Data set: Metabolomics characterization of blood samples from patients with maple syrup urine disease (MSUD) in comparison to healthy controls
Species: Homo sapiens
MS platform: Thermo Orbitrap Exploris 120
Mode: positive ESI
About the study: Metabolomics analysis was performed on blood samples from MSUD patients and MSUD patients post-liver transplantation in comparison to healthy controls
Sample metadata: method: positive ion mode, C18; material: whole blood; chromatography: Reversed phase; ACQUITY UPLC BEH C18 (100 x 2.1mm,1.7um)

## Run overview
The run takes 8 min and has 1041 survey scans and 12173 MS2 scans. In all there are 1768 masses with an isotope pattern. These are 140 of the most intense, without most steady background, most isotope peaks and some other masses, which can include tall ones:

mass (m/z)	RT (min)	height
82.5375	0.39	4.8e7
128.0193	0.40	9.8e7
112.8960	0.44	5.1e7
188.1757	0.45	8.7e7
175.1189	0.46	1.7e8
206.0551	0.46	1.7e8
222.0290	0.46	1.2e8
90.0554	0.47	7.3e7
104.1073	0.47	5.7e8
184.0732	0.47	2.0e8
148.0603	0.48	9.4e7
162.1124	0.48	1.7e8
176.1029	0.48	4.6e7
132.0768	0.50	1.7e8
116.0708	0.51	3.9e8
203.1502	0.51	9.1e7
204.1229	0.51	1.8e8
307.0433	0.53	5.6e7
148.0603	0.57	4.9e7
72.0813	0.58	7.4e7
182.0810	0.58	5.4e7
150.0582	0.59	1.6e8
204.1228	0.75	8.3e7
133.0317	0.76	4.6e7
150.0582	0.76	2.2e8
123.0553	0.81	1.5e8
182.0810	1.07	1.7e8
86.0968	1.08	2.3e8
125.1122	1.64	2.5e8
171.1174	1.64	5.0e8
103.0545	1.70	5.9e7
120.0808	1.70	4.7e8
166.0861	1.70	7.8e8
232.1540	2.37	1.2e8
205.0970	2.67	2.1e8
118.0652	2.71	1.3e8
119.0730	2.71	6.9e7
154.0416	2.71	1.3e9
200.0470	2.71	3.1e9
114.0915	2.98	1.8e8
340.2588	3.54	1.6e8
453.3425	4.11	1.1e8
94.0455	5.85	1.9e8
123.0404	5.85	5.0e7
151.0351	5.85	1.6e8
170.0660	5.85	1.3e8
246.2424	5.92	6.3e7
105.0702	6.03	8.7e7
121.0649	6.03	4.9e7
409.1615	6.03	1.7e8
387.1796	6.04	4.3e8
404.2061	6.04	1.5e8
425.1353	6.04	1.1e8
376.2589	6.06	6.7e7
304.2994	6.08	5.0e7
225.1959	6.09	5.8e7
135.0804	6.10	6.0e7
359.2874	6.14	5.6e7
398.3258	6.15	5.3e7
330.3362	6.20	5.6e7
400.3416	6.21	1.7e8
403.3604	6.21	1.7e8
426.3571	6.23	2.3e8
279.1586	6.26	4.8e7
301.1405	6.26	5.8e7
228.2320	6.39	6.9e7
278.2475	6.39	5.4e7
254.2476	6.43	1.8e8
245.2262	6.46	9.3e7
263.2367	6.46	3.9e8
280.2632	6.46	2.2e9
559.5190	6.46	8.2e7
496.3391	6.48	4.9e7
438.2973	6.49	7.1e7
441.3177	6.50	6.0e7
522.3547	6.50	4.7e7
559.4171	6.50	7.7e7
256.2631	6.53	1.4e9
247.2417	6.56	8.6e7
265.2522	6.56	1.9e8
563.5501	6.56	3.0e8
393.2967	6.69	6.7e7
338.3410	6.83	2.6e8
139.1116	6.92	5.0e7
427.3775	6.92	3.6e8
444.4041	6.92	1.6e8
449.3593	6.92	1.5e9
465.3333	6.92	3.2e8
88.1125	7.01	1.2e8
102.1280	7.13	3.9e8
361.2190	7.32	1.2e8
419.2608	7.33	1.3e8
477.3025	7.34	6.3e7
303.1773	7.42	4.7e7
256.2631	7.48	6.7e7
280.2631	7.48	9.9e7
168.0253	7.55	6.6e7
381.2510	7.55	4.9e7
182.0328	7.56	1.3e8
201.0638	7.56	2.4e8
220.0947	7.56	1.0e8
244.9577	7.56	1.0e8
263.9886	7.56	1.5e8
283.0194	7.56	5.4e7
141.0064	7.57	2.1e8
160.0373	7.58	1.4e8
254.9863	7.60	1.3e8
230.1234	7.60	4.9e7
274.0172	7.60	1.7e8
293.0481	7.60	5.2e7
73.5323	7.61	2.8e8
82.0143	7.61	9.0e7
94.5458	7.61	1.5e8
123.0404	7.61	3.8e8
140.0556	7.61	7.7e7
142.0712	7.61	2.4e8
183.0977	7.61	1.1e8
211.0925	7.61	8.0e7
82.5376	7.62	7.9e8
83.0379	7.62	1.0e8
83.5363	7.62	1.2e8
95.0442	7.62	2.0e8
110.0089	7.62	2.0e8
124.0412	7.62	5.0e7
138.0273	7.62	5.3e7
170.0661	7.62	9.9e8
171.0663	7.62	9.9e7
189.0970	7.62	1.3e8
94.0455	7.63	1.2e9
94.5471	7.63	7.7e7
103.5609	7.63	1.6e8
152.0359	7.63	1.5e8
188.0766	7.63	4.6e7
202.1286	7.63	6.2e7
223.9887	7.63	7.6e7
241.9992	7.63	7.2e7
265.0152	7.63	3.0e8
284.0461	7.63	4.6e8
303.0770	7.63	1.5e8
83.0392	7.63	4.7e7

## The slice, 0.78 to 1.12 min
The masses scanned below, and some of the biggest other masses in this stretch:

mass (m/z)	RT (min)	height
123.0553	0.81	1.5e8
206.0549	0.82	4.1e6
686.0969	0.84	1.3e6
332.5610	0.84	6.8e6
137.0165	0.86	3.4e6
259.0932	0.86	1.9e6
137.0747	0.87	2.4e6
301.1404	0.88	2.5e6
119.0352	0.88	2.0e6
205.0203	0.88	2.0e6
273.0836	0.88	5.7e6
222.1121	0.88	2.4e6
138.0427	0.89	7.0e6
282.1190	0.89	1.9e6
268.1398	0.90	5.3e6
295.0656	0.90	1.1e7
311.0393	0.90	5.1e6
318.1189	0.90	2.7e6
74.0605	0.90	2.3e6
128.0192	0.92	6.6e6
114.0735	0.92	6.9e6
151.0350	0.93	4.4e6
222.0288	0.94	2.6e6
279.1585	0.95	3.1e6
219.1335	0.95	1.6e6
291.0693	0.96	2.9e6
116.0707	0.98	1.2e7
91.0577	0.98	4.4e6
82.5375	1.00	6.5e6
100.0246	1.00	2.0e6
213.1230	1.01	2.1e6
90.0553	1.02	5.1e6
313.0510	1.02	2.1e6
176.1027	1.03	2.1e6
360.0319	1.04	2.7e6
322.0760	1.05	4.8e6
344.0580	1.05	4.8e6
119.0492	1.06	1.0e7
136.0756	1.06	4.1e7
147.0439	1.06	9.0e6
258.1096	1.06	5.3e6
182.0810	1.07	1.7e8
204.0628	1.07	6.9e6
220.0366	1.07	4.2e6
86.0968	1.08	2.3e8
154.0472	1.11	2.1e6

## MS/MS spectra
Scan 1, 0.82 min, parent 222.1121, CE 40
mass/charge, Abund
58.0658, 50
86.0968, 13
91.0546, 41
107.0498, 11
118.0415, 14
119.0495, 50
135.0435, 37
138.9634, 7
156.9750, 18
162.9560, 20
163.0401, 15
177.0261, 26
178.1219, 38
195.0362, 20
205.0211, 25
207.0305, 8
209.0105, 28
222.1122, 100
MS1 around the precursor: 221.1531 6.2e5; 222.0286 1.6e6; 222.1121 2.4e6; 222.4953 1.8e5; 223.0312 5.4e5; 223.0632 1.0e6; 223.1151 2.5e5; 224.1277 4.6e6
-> Ion formula probably C12H16NO3+. The call may need more than this one scan. (p = 0.84).
Annotated peaks:
222.1122: precursor
178.1219: C11H16NO+ (CO2 lost)
163.0401: C9H7O3+ (C3H9N lost)
135.0435: C8H7O2+ (C4H9NO lost)
119.0495: C8H7O+ (C4H9NO2 lost)
118.0415: C8H6O+•
107.0498: C7H7O+ (C5H9NO2 lost)
91.0546: C7H7+ (C5H9NO3 lost)
86.0968: C5H12N+ (C7H4O3 lost)
58.0658: C3H8N+ (C9H8O3 lost)
Structure candidates for C12H16NO3 [M]+, most likely first:
C[N+](C)(C)CC(=O)c1ccc(C(=O)O)cc1 (in silico) 0.14
not listed 0.86

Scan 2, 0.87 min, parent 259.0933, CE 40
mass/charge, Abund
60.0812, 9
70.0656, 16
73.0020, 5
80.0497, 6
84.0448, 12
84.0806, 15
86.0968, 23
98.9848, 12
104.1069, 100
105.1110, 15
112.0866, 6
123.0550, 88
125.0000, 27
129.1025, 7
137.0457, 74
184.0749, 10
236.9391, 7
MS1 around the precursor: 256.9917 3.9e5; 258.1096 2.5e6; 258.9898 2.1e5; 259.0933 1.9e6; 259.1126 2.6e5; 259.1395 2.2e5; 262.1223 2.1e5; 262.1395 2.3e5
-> By mass alone: 137.0457 C5H5N4O+, 129.1025 C6H13N2O+, 123.0550 C6H7N2O+, 112.0866 C5H10N3+, 86.0968 C5H12N+, 84.0806 C5H10N+, 84.0448 C4H6NO+, 80.0497 C5H6N+, 70.0656 C4H8N+, 60.0812 C3H10N+. Commonly read as 84.0806 (lysine or pipecolate immonium), 70.0656 (proline immonium), though other structures fit. Ranked ion formulas (unconfirmed): C11H19N2OS2+ 0.19. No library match.

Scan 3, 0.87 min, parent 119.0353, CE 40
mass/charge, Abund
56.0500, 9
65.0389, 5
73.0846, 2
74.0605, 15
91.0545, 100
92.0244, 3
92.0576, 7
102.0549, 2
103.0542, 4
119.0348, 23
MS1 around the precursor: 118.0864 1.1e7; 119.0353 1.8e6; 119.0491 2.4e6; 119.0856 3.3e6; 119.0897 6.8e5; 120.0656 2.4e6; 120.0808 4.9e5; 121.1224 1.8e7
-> By mass alone: 56.0500 C3H6N+. Formula: undetermined. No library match. The spectrum may be mixed.

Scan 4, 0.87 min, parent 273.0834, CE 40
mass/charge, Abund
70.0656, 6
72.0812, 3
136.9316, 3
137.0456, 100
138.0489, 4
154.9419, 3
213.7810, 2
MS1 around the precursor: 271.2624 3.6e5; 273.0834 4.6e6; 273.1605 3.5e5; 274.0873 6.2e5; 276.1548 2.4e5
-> Ion formula probably C10H9N8O2+. (p = 0.77).
Annotated peaks:
137.0456: C5H5N4O+ (C5H4N4O lost)

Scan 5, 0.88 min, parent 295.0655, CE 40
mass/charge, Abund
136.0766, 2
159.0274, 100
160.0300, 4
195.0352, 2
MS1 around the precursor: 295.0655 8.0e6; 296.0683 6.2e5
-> Comes out with scan 4, and together they fit one molecule, C10H8N8O2, as [M+H]+ there and [M+Na]+ here. That would make the ion C10H8N8NaO2+.
Annotated peaks:
159.0274: C5H4N4NaO+ (C5H4N4O lost)

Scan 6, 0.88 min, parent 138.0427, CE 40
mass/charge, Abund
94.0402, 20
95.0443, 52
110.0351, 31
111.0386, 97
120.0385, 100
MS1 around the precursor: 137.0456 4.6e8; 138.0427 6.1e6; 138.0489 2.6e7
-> By mass alone: 110.0351 C4H4N3O+, 94.0402 C4H4N3+. Formula: undetermined. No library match. The spectrum may be mixed.

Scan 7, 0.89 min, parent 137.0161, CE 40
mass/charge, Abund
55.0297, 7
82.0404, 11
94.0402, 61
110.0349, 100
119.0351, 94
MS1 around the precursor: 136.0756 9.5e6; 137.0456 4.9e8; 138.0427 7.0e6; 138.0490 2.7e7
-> Formula: undetermined. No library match. The spectrum may be mixed.

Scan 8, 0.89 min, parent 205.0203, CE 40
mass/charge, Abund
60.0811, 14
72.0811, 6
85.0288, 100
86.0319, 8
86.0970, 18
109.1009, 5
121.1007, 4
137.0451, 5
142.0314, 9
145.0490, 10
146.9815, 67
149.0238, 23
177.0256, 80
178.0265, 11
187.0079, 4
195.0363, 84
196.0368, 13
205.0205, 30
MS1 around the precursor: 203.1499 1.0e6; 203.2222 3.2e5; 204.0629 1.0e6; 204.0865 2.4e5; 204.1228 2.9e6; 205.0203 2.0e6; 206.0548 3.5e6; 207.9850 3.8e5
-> Neutral losses: CO to 177.0256. Formula: undetermined. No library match.

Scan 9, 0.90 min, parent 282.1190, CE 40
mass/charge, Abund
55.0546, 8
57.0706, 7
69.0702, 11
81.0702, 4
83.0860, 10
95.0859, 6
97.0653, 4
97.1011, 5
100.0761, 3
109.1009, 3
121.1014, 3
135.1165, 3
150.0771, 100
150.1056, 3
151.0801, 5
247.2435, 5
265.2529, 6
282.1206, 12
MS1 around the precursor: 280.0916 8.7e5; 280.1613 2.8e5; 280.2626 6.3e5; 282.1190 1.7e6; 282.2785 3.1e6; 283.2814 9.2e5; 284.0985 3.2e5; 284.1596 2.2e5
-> Ion formula probably C11H16N5O4+. (p = 0.66) The spectrum may be mixed.
Annotated peaks:
282.1206: precursor
150.0771: C6H8N5+ (C5H8O4 lost)
97.1011: C7H13+ (C4H3N5O4 lost)
95.0859: C7H11+ (C4H5N5O4 lost)
83.0860: C6H11+ (C5H5N5O4 lost)
81.0702: C6H9+
69.0702: C5H9+
57.0706: C4H9+
55.0546: C4H7+

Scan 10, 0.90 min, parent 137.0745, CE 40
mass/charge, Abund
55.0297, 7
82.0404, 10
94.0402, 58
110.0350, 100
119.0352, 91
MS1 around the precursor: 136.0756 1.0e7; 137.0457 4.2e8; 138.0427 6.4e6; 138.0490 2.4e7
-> Formula: undetermined. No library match. The spectrum may be mixed.

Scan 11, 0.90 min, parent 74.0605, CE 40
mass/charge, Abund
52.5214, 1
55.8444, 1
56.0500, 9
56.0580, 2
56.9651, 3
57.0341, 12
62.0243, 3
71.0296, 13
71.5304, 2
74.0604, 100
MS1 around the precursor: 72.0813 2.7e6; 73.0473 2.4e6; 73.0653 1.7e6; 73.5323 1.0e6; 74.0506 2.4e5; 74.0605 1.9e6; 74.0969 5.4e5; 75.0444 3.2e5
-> C3H8NO+; most likely C3H7NO as [M+H]+. No structure assigned.

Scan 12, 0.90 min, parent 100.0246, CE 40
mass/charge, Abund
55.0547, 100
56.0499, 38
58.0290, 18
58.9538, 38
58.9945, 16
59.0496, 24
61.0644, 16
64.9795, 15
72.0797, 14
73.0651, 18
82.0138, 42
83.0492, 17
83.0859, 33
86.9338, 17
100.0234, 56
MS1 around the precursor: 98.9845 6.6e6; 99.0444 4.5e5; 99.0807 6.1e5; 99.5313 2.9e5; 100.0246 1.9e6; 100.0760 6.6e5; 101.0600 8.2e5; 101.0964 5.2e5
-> Neutral losses: H2O to 82.0138. Formula: undetermined. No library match.

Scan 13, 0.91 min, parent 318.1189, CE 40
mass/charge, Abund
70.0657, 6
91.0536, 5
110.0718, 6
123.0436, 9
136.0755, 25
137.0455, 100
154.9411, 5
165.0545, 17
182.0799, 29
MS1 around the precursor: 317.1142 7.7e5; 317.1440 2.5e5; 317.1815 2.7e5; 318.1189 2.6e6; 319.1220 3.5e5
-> By mass alone: 137.0455 C5H5N4O+, 136.0755 C8H10NO+, 110.0718 C5H8N3+, 70.0657 C4H8N+. Commonly read as 136.0755 (tyrosine immonium), though other structures fit. Ranked ion formulas (unconfirmed): C14H16N5O4+ 0.14; C14H24NO3S2+ 0.13. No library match.

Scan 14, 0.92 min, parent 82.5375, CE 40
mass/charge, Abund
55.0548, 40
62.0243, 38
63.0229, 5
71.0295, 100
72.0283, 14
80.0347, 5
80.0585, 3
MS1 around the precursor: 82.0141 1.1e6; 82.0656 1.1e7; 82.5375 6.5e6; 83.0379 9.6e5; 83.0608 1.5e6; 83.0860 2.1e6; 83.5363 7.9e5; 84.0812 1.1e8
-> Formula: undetermined. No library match. The spectrum may be mixed.

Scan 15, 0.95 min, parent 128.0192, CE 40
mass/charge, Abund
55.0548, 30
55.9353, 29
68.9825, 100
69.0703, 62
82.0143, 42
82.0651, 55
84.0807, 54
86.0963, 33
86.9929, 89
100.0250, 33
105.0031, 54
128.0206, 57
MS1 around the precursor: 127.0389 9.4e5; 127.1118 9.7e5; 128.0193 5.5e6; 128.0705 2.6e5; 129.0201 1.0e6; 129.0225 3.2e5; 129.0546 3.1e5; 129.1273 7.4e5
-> Reads as magnesium adduct ion (MgC3H6NO3+). (p = 0.62)

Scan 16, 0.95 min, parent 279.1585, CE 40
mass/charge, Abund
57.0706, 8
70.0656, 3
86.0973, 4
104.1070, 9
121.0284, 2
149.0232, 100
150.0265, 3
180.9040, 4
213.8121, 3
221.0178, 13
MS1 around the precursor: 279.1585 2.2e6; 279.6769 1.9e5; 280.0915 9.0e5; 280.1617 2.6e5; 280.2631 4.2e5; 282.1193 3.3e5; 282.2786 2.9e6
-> [M+H]+ of C16H22O4; a weak lead is Dibutyl phthalate, CCCCOC(=O)c1ccccc1C(=O)OCCCC or something close to it. The call may need more than this one scan. (p = 0.55).
Annotated peaks:
149.0232: C8H5O3+ (C8H18O lost)
57.0706: C4H9+

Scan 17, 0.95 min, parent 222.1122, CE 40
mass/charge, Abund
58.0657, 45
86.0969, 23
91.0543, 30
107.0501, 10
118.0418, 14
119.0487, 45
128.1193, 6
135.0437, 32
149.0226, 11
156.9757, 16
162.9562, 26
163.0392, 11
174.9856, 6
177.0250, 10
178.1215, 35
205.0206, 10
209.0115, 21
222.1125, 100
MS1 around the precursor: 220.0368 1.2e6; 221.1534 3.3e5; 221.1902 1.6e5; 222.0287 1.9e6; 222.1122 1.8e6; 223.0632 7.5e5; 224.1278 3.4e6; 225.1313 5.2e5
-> The ion is C12H16NO3+. This scan alone may not settle the call. (p = 0.98) The spectrum may be mixed.
Annotated peaks:
222.1125: precursor
163.0392: C9H7O3+ (C3H9N lost)
149.0226: C8H5O3+ (C4H11N lost)
135.0437: C8H7O2+ (C4H9NO lost)
119.0487: C8H7O+ (C4H9NO2 lost)
118.0418: C8H6O+•
107.0501: C7H7O+ (C5H9NO2 lost)
91.0543: C7H7+ (C5H9NO3 lost)
86.0969: C5H12N+ (C7H4O3 lost)
58.0657: C3H8N+ (C9H8O3 lost)
Structure candidates for C12H16NO3 [M]+, most likely first:
C[N+](C)(C)CC(=O)c1ccc(C(=O)O)cc1 (in silico) 0.13
not listed 0.87

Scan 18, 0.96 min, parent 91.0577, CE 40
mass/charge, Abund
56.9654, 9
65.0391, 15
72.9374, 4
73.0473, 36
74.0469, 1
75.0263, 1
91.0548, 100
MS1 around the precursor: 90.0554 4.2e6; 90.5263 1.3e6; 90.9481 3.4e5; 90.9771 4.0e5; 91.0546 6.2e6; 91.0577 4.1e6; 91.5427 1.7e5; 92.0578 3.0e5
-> Likely siloxane background ion. (p = 0.95) The spectrum may be mixed.

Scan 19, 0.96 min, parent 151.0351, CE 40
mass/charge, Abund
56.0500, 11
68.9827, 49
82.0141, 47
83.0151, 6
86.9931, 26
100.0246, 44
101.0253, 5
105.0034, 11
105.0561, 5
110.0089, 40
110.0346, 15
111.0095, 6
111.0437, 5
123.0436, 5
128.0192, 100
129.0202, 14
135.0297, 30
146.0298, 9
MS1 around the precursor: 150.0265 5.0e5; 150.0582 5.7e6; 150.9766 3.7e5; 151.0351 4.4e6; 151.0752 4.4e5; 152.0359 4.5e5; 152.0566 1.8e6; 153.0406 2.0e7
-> Reads as magnesium adduct ion (MgC5H7N2O2+). This scan alone may not settle the call. (p = 0.77)

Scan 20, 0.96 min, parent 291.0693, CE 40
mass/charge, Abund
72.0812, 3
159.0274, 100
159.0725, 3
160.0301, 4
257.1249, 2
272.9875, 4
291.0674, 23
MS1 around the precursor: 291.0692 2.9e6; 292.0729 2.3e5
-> Likely Inosine, O=c1nc[nH]c2c1ncn2C1OC(CO)C(O)C1O (C10H12N4O5, [M+Na]+). (p = 0.74).
Annotated peaks:
291.0674: precursor
159.0274: C5H4N4NaO+ (C5H8O4 lost)
Structure candidates for C10H12N4O5 [M+Na]+, most likely first:
Inosine, O=c1nc[nH]c2c1ncn2C1OC(CO)C(O)C1O 0.74
not listed 0.26

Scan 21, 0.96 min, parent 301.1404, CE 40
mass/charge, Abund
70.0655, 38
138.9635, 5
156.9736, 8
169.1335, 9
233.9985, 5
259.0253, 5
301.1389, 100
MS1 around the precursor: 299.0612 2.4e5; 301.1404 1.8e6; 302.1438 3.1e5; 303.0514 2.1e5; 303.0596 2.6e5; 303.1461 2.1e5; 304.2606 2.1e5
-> By mass alone: 169.1335 C9H17N2O+, 70.0655 C4H8N+. Commonly read as 70.0655 (proline immonium), though other structures fit. Formula: undetermined. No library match.

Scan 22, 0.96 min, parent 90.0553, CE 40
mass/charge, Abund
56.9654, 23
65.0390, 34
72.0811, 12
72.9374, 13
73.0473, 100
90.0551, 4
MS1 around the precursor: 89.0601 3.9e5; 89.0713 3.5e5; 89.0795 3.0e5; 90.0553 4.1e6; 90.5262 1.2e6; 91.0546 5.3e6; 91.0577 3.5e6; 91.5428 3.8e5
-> Likely siloxane background ion. (p = 0.95)

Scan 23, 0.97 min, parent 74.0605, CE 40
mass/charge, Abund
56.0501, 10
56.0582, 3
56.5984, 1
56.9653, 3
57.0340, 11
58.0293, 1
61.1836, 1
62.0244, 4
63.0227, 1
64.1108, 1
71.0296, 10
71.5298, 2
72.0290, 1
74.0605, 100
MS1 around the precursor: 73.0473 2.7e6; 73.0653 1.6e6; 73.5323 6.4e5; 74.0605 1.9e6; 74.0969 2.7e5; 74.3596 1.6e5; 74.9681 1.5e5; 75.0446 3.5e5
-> C3H8NO+; most likely C3H7NO as [M+H]+. No structure assigned.

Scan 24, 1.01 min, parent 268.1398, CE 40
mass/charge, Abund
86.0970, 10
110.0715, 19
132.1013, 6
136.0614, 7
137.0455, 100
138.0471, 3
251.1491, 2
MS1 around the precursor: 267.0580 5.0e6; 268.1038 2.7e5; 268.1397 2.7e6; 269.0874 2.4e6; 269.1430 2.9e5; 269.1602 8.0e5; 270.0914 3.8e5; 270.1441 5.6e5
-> C11H18N5O3+; most likely C11H17N5O3 as [M+H]+. No structure assigned. (p = 0.84). Likely class: Carboxylic acids and derivatives. This scan alone may not settle the call.
Annotated peaks:
137.0455: C5H5N4O+ (C6H13NO2 lost)
136.0614: C5H6N5+ (C6H12O3 lost)
132.1013: C6H14NO2+ (C5H4N4O lost)
110.0715: C5H8N3+ (C6H10N2O3 lost)
86.0970: C5H12N+ (C6H6N4O3 lost)

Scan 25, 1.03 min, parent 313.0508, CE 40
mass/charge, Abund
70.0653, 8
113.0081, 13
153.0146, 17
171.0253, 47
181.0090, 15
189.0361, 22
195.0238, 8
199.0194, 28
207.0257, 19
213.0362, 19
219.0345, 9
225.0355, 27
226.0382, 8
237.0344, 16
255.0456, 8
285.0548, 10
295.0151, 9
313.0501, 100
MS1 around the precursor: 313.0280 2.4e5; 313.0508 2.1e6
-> Neutral losses: C5H8O4 to 181.0090. By mass alone: 70.0653 C4H8N+. Commonly read as 70.0653 (proline immonium), though other structures fit. Formula: undetermined. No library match.

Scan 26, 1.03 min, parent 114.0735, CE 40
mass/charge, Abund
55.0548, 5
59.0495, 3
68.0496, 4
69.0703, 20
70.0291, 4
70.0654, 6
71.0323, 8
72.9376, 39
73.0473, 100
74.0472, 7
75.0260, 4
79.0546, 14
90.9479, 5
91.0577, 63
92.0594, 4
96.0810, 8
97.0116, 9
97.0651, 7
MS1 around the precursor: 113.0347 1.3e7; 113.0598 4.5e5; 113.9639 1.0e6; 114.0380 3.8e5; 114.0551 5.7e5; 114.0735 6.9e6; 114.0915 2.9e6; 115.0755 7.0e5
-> Formula: undetermined. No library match.

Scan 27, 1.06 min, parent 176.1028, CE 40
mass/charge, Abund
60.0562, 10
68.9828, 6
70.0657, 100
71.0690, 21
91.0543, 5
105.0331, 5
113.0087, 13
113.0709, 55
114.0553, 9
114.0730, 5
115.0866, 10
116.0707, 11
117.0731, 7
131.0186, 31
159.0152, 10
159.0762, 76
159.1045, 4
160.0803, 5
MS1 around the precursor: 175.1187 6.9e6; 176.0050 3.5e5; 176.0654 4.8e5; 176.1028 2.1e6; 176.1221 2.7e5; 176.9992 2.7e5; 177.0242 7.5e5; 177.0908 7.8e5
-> [M+H]+ of C6H13N3O3. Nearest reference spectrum Citrulline, NC(=O)NCCCC(N)C(=O)O; the fit is partial, so an isomer is as likely. Belongs to Organic acids and derivatives / Carboxylic acids and derivatives.
Annotated peaks:
159.0762: C6H11N2O3+ (NH3 lost)
116.0707: C5H10NO2+ (CH4N2O lost)
115.0866: C5H11N2O+ (CH3NO2 lost)
114.0553: C5H8NO2+ (CH6N2O lost)
113.0709: C5H9N2O+ (CH5NO2 lost)
70.0657: C4H8N+ (C2H6N2O3 lost)

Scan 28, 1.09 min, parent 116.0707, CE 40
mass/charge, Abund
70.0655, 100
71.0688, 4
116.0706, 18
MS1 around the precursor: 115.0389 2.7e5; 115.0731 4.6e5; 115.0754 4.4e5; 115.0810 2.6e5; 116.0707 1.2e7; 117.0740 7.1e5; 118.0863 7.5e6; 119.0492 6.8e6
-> The ion is C5H10NO2+. (p = 1.00). Likely class: Carboxylic acids and derivatives. May be an in-source fragment.
Annotated peaks:
116.0706: precursor
70.0655: C4H8N+ (CH2O2 lost)

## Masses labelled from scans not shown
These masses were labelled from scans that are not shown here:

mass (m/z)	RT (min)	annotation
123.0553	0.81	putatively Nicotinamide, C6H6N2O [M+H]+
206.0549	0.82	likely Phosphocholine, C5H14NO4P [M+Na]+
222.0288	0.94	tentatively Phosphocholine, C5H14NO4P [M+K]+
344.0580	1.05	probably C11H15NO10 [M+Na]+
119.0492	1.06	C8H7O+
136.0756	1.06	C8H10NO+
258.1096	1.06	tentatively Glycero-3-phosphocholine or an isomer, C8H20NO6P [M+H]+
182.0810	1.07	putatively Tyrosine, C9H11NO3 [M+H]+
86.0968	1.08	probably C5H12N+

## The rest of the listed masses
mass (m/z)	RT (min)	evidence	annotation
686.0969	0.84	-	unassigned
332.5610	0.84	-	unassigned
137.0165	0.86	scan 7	unassigned
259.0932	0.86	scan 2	unassigned
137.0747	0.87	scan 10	unassigned
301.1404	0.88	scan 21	unassigned
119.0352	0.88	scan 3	unassigned
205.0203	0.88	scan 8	unassigned
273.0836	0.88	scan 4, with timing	probably [M+H]+ of the molecule that gives 295.0656 (tentatively C10H8N8O2)
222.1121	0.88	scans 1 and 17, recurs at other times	tentatively C12H16NO3+ (perhaps background, or a peak's tail)
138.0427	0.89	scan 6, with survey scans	probably an isotope peak of 137.0456
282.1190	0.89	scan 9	tentatively C11H16N5O4+ (the spectrum may be mixed)
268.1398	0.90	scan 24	probably C11H17N5O3 [M+H]+
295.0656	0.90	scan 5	tentatively C10H8N8NaO2+, which with 273.0836 and 311.0393 fits [M+Na]+ of C10H8N8O2
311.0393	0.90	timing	probably [M+K]+ of the molecule that gives 295.0656 (tentatively C10H8N8O2)
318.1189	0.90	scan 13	unassigned
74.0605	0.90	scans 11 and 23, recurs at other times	probably C3H7NO [M+H]+ (perhaps background, or a peak's tail)
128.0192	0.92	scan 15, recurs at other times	probably a magnesium adduct ion (perhaps background, or a peak's tail)
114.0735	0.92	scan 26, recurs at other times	unassigned (perhaps background, or a peak's tail)
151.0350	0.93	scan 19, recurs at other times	probably a magnesium adduct ion (perhaps background, or a peak's tail)
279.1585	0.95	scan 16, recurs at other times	tentatively Dibutyl phthalate or an isomer, C16H22O4 [M+H]+, usually a lab contaminant (perhaps background, or a peak's tail)
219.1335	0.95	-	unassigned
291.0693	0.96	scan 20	likely Inosine, C10H12N4O5 [M+Na]+
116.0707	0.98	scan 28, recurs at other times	C5H10NO2+ (perhaps background, or a peak's tail)
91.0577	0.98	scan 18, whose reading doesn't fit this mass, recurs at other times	unassigned (perhaps background, or a peak's tail)
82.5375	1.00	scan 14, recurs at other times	unassigned (perhaps background, or a peak's tail)
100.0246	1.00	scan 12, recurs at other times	unassigned (perhaps background, or a peak's tail)
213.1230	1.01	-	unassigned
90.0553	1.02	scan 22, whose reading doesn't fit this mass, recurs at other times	unassigned (perhaps background, or a peak's tail)
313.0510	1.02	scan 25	unassigned
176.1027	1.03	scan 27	tentatively Citrulline or an isomer, C6H13N3O3 [M+H]+
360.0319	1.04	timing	probably [M+K]+ of the molecule that gives 344.0580 (C11H15NO10)
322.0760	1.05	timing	probably [M+H]+ of the molecule that gives 344.0580 (C11H15NO10)
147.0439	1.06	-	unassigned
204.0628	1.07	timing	probably [M+Na]+ of the molecule that gives 182.0810 (putatively Tyrosine)
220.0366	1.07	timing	probably [M+K]+ of the molecule that gives 182.0810 (putatively Tyrosine)
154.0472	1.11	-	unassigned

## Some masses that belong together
- At 0.90 min, 3 masses probably come from one molecule, C10H8N8O2: 295.0656 [M+Na]+, 273.0836 [M+H]+ and 311.0393 [M+K]+.
- At 1.05 min, 3 masses probably come from one molecule, C11H15NO10: 344.0580 [M+Na]+, 322.0760 [M+H]+ and 360.0319 [M+K]+.
- At 1.07 min, 3 masses probably come from one molecule, putatively Tyrosine (C9H11NO3): 182.0810 [M+H]+, 204.0628 [M+Na]+ and 220.0366 [M+K]+.